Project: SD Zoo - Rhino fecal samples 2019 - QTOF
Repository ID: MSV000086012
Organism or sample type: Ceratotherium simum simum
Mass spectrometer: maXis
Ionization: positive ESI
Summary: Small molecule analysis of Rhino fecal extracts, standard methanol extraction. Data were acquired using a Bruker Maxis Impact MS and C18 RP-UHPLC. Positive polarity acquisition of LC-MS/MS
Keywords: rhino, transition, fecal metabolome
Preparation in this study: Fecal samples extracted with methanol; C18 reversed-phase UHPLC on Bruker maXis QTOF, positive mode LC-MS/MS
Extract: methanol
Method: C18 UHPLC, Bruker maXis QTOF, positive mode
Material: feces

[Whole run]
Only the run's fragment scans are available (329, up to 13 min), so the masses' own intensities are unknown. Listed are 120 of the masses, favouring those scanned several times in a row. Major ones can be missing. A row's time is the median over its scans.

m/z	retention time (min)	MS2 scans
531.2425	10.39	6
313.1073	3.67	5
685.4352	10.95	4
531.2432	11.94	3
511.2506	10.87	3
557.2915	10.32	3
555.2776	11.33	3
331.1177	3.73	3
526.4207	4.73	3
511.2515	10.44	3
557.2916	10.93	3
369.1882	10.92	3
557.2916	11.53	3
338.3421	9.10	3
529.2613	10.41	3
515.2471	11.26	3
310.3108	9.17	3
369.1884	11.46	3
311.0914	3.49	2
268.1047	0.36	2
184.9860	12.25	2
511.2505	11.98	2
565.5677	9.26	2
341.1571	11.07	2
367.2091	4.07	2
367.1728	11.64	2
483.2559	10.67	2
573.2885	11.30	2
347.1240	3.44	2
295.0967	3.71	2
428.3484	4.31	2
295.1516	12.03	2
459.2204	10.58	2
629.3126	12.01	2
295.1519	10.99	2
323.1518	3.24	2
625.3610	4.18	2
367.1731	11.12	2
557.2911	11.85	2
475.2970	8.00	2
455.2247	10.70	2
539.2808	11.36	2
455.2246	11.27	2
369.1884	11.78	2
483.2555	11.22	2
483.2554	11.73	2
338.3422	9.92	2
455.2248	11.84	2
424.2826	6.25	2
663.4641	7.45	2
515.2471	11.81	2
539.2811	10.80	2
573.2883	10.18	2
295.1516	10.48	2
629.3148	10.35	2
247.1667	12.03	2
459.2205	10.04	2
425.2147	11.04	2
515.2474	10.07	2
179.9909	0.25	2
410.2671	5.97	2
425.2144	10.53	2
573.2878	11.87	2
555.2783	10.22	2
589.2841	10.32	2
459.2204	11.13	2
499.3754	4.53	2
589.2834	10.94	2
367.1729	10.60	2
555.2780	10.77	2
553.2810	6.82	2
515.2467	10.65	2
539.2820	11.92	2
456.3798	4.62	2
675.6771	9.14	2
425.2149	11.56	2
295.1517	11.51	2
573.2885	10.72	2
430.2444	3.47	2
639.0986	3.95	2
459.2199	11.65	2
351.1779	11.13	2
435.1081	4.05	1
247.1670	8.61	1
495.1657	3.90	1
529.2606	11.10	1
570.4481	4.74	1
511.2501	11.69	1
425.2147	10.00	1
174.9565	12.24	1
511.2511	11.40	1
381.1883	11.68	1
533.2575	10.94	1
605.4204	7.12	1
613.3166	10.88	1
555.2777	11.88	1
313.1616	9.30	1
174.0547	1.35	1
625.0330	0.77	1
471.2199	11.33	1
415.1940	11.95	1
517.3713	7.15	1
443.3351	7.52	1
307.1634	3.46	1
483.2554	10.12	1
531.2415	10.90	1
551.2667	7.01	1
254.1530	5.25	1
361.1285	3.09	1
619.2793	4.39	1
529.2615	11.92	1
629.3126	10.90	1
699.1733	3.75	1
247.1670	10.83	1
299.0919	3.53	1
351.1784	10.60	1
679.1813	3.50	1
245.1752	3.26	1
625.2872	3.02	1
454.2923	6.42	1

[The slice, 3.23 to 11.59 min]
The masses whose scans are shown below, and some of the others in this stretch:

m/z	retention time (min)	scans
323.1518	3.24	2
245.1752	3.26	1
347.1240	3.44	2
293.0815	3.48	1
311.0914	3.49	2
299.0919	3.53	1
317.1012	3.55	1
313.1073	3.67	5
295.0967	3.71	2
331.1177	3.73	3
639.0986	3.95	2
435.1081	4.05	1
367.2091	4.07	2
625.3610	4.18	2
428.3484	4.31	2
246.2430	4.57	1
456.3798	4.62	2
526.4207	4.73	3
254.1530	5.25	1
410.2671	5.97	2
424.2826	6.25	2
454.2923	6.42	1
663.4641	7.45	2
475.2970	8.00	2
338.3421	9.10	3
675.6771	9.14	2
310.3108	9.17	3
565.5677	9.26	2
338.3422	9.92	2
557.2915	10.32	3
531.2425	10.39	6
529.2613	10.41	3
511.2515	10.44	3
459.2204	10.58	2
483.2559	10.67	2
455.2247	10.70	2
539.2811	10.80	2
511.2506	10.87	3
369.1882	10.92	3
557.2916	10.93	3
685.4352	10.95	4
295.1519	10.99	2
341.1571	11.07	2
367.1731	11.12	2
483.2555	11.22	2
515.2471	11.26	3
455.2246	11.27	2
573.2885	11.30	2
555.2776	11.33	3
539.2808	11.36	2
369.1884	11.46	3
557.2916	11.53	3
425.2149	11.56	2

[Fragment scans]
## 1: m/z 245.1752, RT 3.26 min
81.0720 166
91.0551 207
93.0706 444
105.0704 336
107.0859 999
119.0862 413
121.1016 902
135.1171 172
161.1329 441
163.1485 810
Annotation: C13H25O4+; most likely C13H24O4 as [M+H]+. No structure assigned.
Peak assignments: 163.1485 = C12H19+; 161.1329 = C12H17+; 135.1171 = C10H15+; 121.1016 = C9H13+; 119.0862 = C9H11+; 107.0859 = C8H11+; 105.0704 = C8H9+; 93.0706 = C7H9+; 91.0551 = C7H7+

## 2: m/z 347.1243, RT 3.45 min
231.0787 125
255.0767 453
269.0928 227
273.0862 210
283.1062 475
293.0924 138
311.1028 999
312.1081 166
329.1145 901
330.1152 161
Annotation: C17H19N2O6+; most likely C17H18N2O6 as [M+H]+. No structure assigned.
Peak assignments: 329.1145 = C17H17N2O5+ loss of H2O; 311.1028 = C17H15N2O4+ loss of 2 H2O; 293.0924 = C17H13N2O3+ loss of 3 H2O; 283.1062 = C16H15N2O3+ loss of CH2O2 + H2O; 273.0862 = C14H13N2O4+ loss of C3H6O2; 269.0928 = C15H13N2O3+ loss of C2H6O3; 255.0767 = C14H11N2O3+ loss of C3H8O3

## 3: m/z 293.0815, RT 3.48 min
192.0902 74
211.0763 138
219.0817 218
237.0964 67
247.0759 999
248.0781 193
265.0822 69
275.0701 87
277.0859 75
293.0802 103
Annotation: Composition C18H13O4+; not identified further.
Peak assignments: 293.0802 = precursor; 275.0701 = C18H11O3+ loss of H2O; 247.0759 = C17H11O2+ loss of CH2O2; 219.0817 = C16H11O+ loss of C2H2O3; 211.0763 = C14H11O2+ loss of C4H2O2
Chance of each structure for C18H12O4 [M+H]+: 2,3-bis(4-hydroxyphenyl)cyclohexa-2,5-diene-1,4-dione, O=C1C=CC(=O)C(c2ccc(O)cc2)=C1c1ccc(O)cc1, p=0.06; 4,5,9-trihydroxy-2-methylbenzo[b]fluoren-10-one, Cc1cc(O)c2c(c1)C=C1C(=O)c3c(O)cccc3C(O)=C12, p=0.04; none of these, p=0.90

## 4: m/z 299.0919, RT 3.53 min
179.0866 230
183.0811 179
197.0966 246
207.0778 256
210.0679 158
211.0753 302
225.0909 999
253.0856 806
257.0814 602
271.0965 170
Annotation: Composition C17H15O5+; not identified further.
Peak assignments: 271.0965 = C16H15O4+ loss of CO; 257.0814 = C15H13O4+ loss of C2H2O; 253.0856 = C16H13O3+ loss of CH2O2; 225.0909 = C15H13O2+ loss of C2H2O3; 211.0753 = C14H11O2+ loss of C3H4O3; 197.0966 = C14H13O+ loss of C3H2O4; 183.0811 = C13H11O+ loss of C4H4O4; 179.0866 = C14H11+ loss of C3H4O5

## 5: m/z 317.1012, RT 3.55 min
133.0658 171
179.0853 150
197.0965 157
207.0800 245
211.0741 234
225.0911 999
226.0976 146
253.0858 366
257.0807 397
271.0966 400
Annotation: C17H17O6+; most likely C17H16O6 as [M+H]+. No structure assigned.
Peak assignments: 271.0966 = C16H15O4+ loss of CH2O2; 257.0807 = C15H13O4+ loss of C2H4O2; 253.0858 = C16H13O3+ loss of CH2O2 + H2O; 225.0911 = C15H13O2+ loss of C2H4O4; 211.0741 = C14H11O2+ loss of C3H6O4; 207.0800 = C15H11O+ loss of C2H6O5; 197.0965 = C14H13O+ loss of C3H4O5; 179.0853 = C14H11+ loss of C3H6O6; 133.0658 = C9H9O+ loss of C8H8O5
Chance of each structure for C17H16O6 [M+H]+: O=C(O)Cc1cc(Cc2ccc(O)c(CC(=O)O)c2)ccc1O, p=0.08; O=C(O)CCc1ccc(O)c(-c2cc(CC(=O)O)ccc2O)c1 (in silico), p=0.03; none of these, p=0.89

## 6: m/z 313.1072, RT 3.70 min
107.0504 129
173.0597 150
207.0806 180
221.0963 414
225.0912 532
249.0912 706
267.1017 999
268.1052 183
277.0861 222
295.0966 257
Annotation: Composition C18H17O5+; not identified further.
Peak assignments: 295.0966 = C18H15O4+ loss of H2O; 277.0861 = C18H13O3+ loss of 2 H2O; 267.1017 = C17H15O3+ loss of CH2O2; 249.0912 = C17H13O2+ loss of CH2O2 + H2O; 225.0912 = C15H13O2+ loss of C3H4O3; 221.0963 = C16H13O+ loss of C2H4O4; 207.0806 = C15H11O+ loss of C3H6O4; 173.0597 = C11H9O2+ loss of C7H8O3; 107.0504 = C7H7O+

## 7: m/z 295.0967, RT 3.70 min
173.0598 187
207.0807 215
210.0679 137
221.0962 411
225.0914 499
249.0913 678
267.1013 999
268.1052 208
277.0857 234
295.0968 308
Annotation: Composition C18H15O4+; not identified further.
Peak assignments: 295.0968 = precursor; 277.0857 = C18H13O3+ loss of H2O; 267.1013 = C17H15O3+ loss of CO; 249.0913 = C17H13O2+ loss of CH2O2; 225.0914 = C15H13O2+ loss of C3H2O2; 221.0962 = C16H13O+ loss of C2H2O3; 207.0807 = C15H11O+ loss of C3H4O3; 173.0598 = C11H9O2+ loss of C7H6O2

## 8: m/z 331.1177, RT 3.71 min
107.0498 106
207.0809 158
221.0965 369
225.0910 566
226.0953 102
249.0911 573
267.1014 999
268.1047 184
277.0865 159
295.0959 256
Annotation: C18H19O6+; most likely C18H18O6 as [M+H]+. No structure assigned.
Peak assignments: 295.0959 = C18H15O4+ loss of 2 H2O; 277.0865 = C18H13O3+ loss of 3 H2O; 267.1014 = C17H15O3+ loss of CH2O2 + H2O; 249.0911 = C17H13O2+; 225.0910 = C15H13O2+ loss of C3H6O4; 221.0965 = C16H13O+ loss of C2H6O5; 207.0809 = C15H11O+ loss of C3H8O5; 107.0498 = C7H7O+

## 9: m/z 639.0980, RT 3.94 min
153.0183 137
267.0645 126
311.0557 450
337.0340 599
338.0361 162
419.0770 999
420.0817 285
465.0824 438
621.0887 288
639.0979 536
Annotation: C30H23O16+; most likely C30H22O16 as [M+H]+. No structure assigned.
Peak assignments: 639.0979 = precursor; 621.0887 = C30H21O15+ loss of H2O; 465.0824 = C24H17O10+ loss of C6H6O6; 419.0770 = C23H15O8+; 311.0557 = C17H11O6+; 267.0645 = C16H11O4+; 153.0183 = C7H5O4+

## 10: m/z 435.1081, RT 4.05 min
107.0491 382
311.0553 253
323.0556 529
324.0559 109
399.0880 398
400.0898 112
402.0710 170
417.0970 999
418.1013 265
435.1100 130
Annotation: C24H19O8+; most likely C24H18O8 as [M+H]+. No structure assigned.
Peak assignments: 435.1100 = precursor; 417.0970 = C24H17O7+ loss of H2O; 399.0880 = C24H15O6+ loss of 2 H2O; 323.0556 = C18H11O6+ loss of C6H8O2; 311.0553 = C17H11O6+ loss of C7H8O2; 107.0491 = C7H7O+

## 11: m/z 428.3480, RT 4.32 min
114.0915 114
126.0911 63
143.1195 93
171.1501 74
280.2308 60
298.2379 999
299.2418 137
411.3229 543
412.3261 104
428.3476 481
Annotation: C23H46N3O4+; most likely C23H45N3O4 as [M+H]+. No structure assigned.
Peak assignments: 428.3476 = precursor; 411.3229 = C23H43N2O4+ loss of NH3; 298.2379 = C17H32NO3+ loss of C6H14N2O; 171.1501 = C9H19N2O+; 126.0911 = C7H12NO+; 114.0915 = C6H12NO+
Chance of each structure for C23H45N3O4 [M+H]+: CC(=O)NCCCCNCCCNC(=O)CCCCCCCCCCCCC(=O)O (in silico), p=0.20; CC(=O)NCCCNCCCCNC(=O)CCCCCCCCCCCCC(=O)O (in silico), p=0.04; none of these, p=0.76

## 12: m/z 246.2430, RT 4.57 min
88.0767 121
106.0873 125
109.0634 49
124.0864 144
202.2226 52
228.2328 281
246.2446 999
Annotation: Composition C14H32NO2+; not identified further.
Peak assignments: 246.2446 = precursor; 228.2328 = C14H30NO+ loss of H2O; 106.0873 = C4H12NO2+ loss of C10H20; 88.0767 = C4H10NO+ loss of C10H22O
Chance of each structure: 2-[decyl(2-hydroxyethyl)amino]ethanol, CCCCCCCCCCN(CCO)CCO as [M+H]+, p=0.45; Myristic acid, CCCCCCCCCCCCCC(=O)O as [M+NH4]+, p=0.07; none of these, p=0.48

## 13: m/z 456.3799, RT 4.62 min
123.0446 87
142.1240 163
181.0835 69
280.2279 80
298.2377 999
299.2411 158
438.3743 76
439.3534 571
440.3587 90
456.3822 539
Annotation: C25H50N3O4+; most likely C25H49N3O4 as [M+H]+. No structure assigned.
Peak assignments: 456.3822 = precursor; 439.3534 = C25H47N2O4+ loss of NH3; 298.2377 = C17H32NO3+ loss of C8H18N2O; 280.2279 = C17H30NO2+ loss of C8H20N2O2; 142.1240 = C8H16NO+

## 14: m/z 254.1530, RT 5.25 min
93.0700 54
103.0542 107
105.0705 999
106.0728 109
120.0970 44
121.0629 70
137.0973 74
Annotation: Composition C17H20NO+; not identified further.
Peak assignments: 137.0973 = C9H13O+ loss of C8H7N; 105.0705 = C8H9+ loss of C9H11NO; 103.0542 = C8H7+ loss of C9H13NO; 93.0700 = C7H9+ loss of C10H11NO

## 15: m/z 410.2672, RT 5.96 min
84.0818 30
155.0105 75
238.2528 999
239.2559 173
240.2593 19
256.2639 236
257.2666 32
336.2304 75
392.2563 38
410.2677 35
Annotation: [M+H]+ of LPE O-14:1, C19H40NO6P.
Peak assignments: 410.2677 = precursor; 336.2304 = C16H35NO4P+ loss of C3H6O2; 256.2639 = C16H34NO+ loss of C3H7O5P; 238.2528 = C16H32N+ loss of C3H9O6P; 155.0105 = C3H8O5P+

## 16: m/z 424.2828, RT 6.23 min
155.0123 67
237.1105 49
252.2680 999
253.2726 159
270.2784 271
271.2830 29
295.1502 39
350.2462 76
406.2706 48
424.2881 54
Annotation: Level 3: related to LPE O-16:1, with -CH2 (-14.0157 Da). Likely C20H42NO6P, observed as [M+H]+. Likely change: one CH2 fewer (demethylated form or lower homolog). The link is tentative.
Peak assignments: 406.2706 = C20H41NO5P+ loss of H2O; 350.2462 = C17H37NO4P+ loss of C3H6O2; 270.2784 = C17H36NO+ loss of C3H7O5P; 252.2680 = C17H34N+ loss of C3H9O6P

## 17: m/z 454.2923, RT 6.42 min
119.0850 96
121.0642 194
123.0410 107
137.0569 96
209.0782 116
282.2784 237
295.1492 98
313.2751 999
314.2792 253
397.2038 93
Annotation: LPE 16:0, C21H44NO7P, [M+H]+; lysophosphatidylethanolamine by its class-specific fragments. The spectrum gives chain length, not branching or attachment site.
Peak assignments: 313.2751 = C19H37O3+ loss of C2H8NO4P; 282.2784 = C18H36NO+ loss of C3H9O6P; 119.0850 = C9H11+

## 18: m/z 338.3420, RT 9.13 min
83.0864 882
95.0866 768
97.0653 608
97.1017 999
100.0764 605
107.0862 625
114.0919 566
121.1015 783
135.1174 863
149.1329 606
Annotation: Composition C22H44NO+; not identified further. Likely class: Fatty Acyls.
Peak assignments: 149.1329 = C11H17+; 135.1174 = C10H15+; 121.1015 = C9H13+; 114.0919 = C6H12NO+; 107.0862 = C8H11+; 100.0764 = C5H10NO+; 97.1017 = C7H13+; 97.0653 = C6H9O+; 95.0866 = C7H11+; 83.0864 = C6H11+

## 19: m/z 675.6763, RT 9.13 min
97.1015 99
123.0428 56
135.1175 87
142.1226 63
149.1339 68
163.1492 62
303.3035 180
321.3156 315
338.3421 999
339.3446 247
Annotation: Composition C44H87N2O2+; not identified further.
Peak assignments: 338.3421 = C22H44NO+; 321.3156 = C22H41O+; 303.3035 = C22H39+; 163.1492 = C12H19+; 149.1339 = C11H17+; 142.1226 = C8H16NO+; 135.1175 = C10H15+; 97.1015 = C7H13+

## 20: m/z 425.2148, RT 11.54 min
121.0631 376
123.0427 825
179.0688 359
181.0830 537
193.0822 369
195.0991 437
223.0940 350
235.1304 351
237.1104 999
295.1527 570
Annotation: C20H34NaO8+; most likely C20H34O8 as [M+Na]+. No structure assigned.

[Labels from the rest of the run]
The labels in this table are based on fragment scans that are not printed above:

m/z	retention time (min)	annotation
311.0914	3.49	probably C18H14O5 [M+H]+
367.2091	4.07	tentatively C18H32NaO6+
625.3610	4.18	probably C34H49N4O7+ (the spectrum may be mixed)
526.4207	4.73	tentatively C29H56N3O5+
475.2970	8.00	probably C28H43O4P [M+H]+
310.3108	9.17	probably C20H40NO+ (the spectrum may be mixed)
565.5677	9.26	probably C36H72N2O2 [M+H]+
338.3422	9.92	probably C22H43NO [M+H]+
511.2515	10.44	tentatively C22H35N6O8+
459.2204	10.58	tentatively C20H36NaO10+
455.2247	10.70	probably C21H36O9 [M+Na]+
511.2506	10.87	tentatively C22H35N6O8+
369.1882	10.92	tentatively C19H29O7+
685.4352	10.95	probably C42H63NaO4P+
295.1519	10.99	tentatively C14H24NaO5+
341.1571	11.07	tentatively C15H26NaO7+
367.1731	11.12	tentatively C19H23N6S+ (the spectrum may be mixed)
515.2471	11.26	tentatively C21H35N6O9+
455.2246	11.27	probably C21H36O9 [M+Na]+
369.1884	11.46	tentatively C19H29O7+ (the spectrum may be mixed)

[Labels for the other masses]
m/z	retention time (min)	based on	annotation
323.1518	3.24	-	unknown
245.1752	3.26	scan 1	probably C13H24O4 [M+H]+
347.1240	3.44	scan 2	probably C17H18N2O6 [M+H]+
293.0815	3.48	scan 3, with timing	probably [M+H-H2O]+ of the molecule that gives 311.0914 (C18H14O5)
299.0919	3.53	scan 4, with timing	probably [M+H-H2O]+ of the molecule that gives 317.1012 (C17H16O6)
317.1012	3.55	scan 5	probably C17H16O6 [M+H]+
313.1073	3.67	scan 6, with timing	probably [M+H-H2O]+ of the molecule that gives 331.1177 (C18H18O6)
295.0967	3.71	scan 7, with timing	probably [M+H-2H2O]+ of the molecule that gives 331.1177 (C18H18O6)
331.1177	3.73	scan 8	probably C18H18O6 [M+H]+
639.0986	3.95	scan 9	probably C30H22O16 [M+H]+
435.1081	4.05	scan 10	probably C24H18O8 [M+H]+
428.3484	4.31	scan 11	probably C23H45N3O4 [M+H]+
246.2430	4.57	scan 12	C14H32NO2+
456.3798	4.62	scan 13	probably C25H49N3O4 [M+H]+
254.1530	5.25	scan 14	C17H20NO+
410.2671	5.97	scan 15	LPE O-14:1, C19H40NO6P [M+H]+
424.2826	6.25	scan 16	probably C20H42NO6P [M+H]+
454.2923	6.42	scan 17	LPE 16:0, C21H44NO7P [M+H]+
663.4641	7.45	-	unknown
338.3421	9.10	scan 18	C22H44NO+
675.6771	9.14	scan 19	C44H87N2O2+
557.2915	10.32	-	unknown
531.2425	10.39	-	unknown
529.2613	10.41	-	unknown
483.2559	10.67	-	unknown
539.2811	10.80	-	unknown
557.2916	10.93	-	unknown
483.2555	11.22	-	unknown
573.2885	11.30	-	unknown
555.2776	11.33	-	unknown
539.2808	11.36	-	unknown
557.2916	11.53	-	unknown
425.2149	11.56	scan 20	probably C20H34O8 [M+Na]+

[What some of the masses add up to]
- At 3.49 min, 2 masses probably come from one molecule, C18H14O5: 311.0914 [M+H]+ and 293.0815 [M+H-H2O]+.
- At 3.55 min, 2 masses probably come from one molecule, C17H16O6: 317.1012 [M+H]+ and 299.0919 [M+H-H2O]+.
- At 3.73 min, 3 masses probably come from one molecule, C18H18O6: 331.1177 [M+H]+, 313.1073 [M+H-H2O]+ and 295.0967 [M+H-2H2O]+.